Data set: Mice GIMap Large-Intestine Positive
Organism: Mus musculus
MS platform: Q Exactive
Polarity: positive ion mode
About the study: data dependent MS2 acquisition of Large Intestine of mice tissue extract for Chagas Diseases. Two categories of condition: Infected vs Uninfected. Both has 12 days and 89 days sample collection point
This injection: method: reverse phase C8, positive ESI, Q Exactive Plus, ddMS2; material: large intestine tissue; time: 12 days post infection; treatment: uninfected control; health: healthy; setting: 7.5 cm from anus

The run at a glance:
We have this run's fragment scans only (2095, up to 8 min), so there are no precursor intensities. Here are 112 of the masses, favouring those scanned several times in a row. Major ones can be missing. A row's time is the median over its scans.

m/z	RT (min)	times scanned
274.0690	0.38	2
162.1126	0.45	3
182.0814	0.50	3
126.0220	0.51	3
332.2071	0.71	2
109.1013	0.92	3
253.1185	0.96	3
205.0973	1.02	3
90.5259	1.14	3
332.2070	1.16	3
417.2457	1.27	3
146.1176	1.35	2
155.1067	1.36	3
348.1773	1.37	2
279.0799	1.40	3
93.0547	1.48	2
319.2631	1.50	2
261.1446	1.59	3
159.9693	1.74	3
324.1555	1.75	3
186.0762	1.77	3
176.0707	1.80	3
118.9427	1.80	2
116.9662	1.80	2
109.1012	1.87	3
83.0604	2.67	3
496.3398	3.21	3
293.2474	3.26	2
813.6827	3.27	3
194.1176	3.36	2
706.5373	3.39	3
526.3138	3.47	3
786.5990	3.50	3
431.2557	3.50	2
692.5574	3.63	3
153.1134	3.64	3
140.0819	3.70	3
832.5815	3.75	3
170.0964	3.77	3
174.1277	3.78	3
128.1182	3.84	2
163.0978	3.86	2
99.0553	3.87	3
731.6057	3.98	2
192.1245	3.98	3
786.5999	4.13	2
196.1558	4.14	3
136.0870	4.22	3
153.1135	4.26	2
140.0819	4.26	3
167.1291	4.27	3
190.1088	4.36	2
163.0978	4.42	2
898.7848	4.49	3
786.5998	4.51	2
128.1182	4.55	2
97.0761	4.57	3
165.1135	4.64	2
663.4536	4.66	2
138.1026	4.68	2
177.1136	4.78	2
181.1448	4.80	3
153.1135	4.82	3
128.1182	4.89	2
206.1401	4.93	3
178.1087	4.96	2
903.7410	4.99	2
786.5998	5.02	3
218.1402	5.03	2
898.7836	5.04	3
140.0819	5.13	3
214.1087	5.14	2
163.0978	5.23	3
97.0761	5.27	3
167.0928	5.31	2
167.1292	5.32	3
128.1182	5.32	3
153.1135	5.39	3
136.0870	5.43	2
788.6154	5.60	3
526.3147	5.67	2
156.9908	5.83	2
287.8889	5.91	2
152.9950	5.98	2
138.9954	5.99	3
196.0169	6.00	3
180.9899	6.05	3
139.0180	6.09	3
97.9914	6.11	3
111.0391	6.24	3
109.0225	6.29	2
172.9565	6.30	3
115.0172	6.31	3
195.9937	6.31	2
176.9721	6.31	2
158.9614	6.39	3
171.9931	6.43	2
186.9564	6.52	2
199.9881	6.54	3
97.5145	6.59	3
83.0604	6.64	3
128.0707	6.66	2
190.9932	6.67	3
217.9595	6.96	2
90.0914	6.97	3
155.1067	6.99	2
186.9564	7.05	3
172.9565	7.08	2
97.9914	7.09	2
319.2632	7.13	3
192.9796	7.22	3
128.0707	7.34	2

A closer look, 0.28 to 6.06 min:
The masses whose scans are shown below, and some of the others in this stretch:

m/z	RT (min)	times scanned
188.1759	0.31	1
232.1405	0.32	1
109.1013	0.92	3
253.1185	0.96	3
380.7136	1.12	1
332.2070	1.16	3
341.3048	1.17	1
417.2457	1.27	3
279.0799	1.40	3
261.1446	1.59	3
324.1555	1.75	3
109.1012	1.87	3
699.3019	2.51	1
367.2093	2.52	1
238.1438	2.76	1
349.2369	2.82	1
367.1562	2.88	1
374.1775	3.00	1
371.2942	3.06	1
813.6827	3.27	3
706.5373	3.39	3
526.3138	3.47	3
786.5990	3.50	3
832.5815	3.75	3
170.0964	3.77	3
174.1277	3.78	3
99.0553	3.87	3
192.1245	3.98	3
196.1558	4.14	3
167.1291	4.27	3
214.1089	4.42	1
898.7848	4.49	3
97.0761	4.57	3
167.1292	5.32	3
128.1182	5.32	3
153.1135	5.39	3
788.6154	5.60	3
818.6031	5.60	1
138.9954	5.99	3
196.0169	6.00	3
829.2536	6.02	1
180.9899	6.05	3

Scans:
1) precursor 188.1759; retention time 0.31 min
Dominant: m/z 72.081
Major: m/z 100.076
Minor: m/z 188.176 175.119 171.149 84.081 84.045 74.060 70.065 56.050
[M+H]+ of C9H21N3O. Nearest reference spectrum N1-Acetylspermidine, CC(=O)NCCCNCCCCN; the fit is partial, so an isomer is as likely. Compound class: Organic acids and derivatives / Carboximidic acids and derivatives.
Peak assignments: 56.050 C3H6N+ loss of C6H16N2O; 70.065 C4H8N+ loss of C5H14N2O; 72.081 C4H10N+ loss of C5H12N2O; 84.045 C4H6NO+; 84.081 C5H10N+ loss of C4H12N2O; 100.076 C5H10NO+ loss of C4H12N2; 171.149 C9H19N2O+ loss of NH3; 188.176 C9H22N3O+ (precursor)

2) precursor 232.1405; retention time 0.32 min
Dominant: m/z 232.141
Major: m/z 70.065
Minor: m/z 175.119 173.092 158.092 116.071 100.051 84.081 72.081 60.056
Elutes with scan 1, and the two masses fit one molecule, C9H21N3O, as [M+H]+ there and [M+2Na-H]+ here. From this scan alone: [M+H]+ of C8H17N5O3; a weak lead is Gly-Arg, N=C(N)NCCCC(NC(=O)CN)C(=O)O or something close to it. (p = 0.65). Likely class: Carboxylic acids and derivatives.
Peak assignments: 70.065 C4H8N+ loss of C4H10N4O3; 72.081 C4H10N+ loss of C4H8N4O3; 84.081 C5H10N+ loss of C3H8N4O3; 100.051 C3H6N3O+ loss of C5H12N2O2; 116.071 C5H10NO2+ loss of C3H8N4O; 158.092 C6H12N3O2+ loss of C2H6N2O; 173.092 C7H13N2O3+ loss of CH5N3; 175.119 C6H15N4O2+ loss of C2H3NO; 232.141 C8H18N5O3+ (precursor)

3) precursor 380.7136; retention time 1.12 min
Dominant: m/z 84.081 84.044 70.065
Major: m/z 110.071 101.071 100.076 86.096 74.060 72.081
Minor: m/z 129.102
Small ions: 129.102 C6H13N2O+, 110.071 C5H8N3+, 101.071 C4H9N2O+, 100.076 C5H10NO+, 86.096 C5H12N+, 84.081 C5H10N+, 84.044 C4H6NO+, 74.060 C3H8NO+, 72.081 C4H10N+, 70.065 C4H8N+. Formula: undetermined. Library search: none.

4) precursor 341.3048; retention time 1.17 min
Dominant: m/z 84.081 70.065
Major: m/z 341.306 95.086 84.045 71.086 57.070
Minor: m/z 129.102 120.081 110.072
Small ions: 129.102 C6H13N2O+, 120.081 C8H10N+, 95.086 C7H11+, 84.081 C5H10N+, 84.045 C4H6NO+, 71.086 C5H11+, 70.065 C4H8N+, 57.070 C4H9+. Formula: undetermined. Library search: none.

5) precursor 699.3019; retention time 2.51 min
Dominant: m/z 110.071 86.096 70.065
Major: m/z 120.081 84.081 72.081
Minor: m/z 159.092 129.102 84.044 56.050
Small ions: 159.092 C10H11N2+, 129.102 C6H13N2O+, 120.081 C8H10N+, 110.071 C5H8N3+, 86.096 C5H12N+, 84.081 C5H10N+, 84.044 C4H6NO+, 72.081 C4H10N+, 70.065 C4H8N+, 56.050 C3H6N+. Formula: undetermined. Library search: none.

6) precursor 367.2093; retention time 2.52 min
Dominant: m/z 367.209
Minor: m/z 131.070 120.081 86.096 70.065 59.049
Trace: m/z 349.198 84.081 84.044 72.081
Small ions: 131.070 C6H11O3+, 120.081 C8H10N+, 86.096 C5H12N+, 84.081 C5H10N+, 84.044 C4H6NO+, 72.081 C4H10N+, 70.065 C4H8N+, 59.049 C3H7O+. Formula: undetermined. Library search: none.

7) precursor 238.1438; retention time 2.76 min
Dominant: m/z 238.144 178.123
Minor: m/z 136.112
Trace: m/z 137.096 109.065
Likely formula C13H19NO3 ([M+H]+, ion C13H20NO3+). (p = 0.87).
Peak assignments: 109.065 C7H9O+ loss of C6H11NO2; 136.112 C9H14N+ loss of C4H6O3; 137.096 C9H13O+ loss of C4H7NO2; 178.123 C11H16NO+ loss of C2H4O2; 238.144 C13H20NO3+ (precursor)

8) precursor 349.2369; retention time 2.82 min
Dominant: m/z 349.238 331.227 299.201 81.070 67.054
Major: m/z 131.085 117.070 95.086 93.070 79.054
Losses from the precursor: H2O to 331.227. Small ions: 131.085 C10H11+, 117.070 C9H9+, 95.086 C7H11+, 93.070 C7H9+, 81.070 C6H9+, 79.054 C6H7+, 67.054 C5H7+. Formula: undetermined. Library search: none.

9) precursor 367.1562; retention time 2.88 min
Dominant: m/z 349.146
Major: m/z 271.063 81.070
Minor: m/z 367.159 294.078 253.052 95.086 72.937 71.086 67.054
Losses from the precursor: H2O to 349.146. Small ions: 95.086 C7H11+, 81.070 C6H9+, 71.086 C5H11+, 67.054 C5H7+. Tentative formulas, best first: C19H27O5S+ 0.41; C22H24ClN2O+ 0.18. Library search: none.

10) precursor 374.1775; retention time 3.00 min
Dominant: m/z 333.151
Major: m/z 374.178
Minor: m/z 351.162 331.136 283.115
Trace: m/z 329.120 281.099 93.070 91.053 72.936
Probably not a sample metabolite as such: iron adduct ion, FeC17H35N2OCl+. (p = 0.57)

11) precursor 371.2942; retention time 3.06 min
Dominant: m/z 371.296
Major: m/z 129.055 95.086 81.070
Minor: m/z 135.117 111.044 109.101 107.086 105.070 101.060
[M+H-2H2O]+ of C25H42O4; probably Methyl Deoxycholate, COC(=O)CCC(C)C1CCC2C3CCC4CC(O)CCC4(C)C3CC(O)C12C or a near isomer. (p = 0.81). Likely class: Steroids and steroid derivatives.
Structure candidates, most likely first: Methyl Deoxycholate, COC(=O)CCC(C)C1CCC2C3CCC4CC(O)CCC4(C)C3CC(O)C12C as [M+H-2H2O]+ 0.46; COC(=O)CCC(C)C1CCC2C3C(O)CC4CC(O)CCC4(C)C3CCC12C as [M+H-2H2O]+ 0.06; COC(=O)CCC(C)C1CCC2C3CCC4C=CCCC4(C)C3CC(O)C12C as [M+H-H2O]+ 0.05; COC(=O)CCC(C)C1CCC2C3CCC4CC(O)CCC4(C)C3C(O)CC12C as [M+H-2H2O]+ 0.05; CC(CCC(=O)O)C1(C)CCC2C3C(O)CC4CC(O)CCC4(C)C3CCC21C as [M+H-2H2O]+ 0.03; something else 0.35
Peak assignments: 81.070 C6H9+; 95.086 C7H11+; 101.060 C5H9O2+; 105.070 C8H9+; 107.086 C8H11+; 109.101 C8H13+; 111.044 C6H7O2+; 135.117 C10H15+; 371.296 C25H39O2+ (precursor)

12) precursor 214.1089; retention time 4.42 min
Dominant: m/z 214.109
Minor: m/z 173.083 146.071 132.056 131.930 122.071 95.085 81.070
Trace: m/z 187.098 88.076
Best ion formula, uncertain: C11H12N5+. (p = 0.83).
Peak assignments: 81.070 C6H9+ loss of C5H3N5; 122.071 C6H8N3+ loss of C5H4N2; 132.056 C7H6N3+ loss of C4H6N2; 146.071 C8H8N3+ loss of C3H4N2; 173.083 C9H9N4+ loss of C2H3N; 187.098 C10H11N4+ loss of HCN; 214.109 C11H12N5+ (precursor)

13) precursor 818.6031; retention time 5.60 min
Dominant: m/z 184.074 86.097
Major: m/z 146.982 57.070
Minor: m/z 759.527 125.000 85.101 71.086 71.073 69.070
Small ions: 86.097 C5H12N+, 85.101 C6H13+, 71.086 C5H11+, 69.070 C5H9+, 57.070 C4H9+. Formula: undetermined. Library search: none.

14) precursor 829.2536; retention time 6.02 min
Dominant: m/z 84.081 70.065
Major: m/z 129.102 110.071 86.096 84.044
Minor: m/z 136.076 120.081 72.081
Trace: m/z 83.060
Small ions: 129.102 C6H13N2O+, 120.081 C8H10N+, 110.071 C5H8N3+, 86.096 C5H12N+, 84.081 C5H10N+, 84.044 C4H6NO+, 83.060 C4H7N2+, 72.081 C4H10N+, 70.065 C4H8N+. Formula: undetermined. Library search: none.

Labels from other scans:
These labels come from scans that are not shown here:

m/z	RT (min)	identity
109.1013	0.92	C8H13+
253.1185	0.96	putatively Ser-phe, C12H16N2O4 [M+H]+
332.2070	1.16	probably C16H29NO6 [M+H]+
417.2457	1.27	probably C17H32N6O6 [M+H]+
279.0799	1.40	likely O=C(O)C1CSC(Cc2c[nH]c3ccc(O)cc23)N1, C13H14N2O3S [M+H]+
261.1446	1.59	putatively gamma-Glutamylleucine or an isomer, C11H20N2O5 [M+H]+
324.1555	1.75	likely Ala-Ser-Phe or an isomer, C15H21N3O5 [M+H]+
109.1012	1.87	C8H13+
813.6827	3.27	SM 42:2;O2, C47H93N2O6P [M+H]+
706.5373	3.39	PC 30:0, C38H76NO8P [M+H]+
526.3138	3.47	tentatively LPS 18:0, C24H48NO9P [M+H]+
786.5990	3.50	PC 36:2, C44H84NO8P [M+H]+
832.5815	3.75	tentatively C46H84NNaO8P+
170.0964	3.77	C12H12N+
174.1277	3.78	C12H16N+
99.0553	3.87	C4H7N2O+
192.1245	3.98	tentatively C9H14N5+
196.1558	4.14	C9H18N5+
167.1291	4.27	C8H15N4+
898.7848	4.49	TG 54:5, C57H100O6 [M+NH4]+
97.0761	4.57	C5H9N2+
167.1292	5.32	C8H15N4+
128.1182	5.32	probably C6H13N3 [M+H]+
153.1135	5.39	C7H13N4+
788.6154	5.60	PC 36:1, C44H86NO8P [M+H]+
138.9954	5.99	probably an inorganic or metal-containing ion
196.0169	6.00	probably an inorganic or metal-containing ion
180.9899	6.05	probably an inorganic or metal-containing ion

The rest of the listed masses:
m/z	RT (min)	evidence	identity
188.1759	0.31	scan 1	tentatively N1-Acetylspermidine or an isomer, C9H21N3O [M+H]+
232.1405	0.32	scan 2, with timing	tentatively Gly-Arg or an isomer, C8H17N5O3 [M+H]+, though it may just be [M+2Na-H]+ of the molecule that gives 188.1759 (tentatively N1-Acetylspermidine or an isomer)
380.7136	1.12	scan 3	not assigned
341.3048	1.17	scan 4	not assigned
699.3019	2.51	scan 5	not assigned
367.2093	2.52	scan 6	not assigned
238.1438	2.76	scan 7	probably C13H19NO3 [M+H]+
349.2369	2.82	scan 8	not assigned
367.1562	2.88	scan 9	not assigned
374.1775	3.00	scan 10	probably an iron adduct ion
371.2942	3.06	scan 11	likely Methyl Deoxycholate or an isomer, C25H42O4 [M+H-2H2O]+
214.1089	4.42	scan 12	tentatively C11H12N5+
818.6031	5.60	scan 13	not assigned
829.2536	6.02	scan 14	not assigned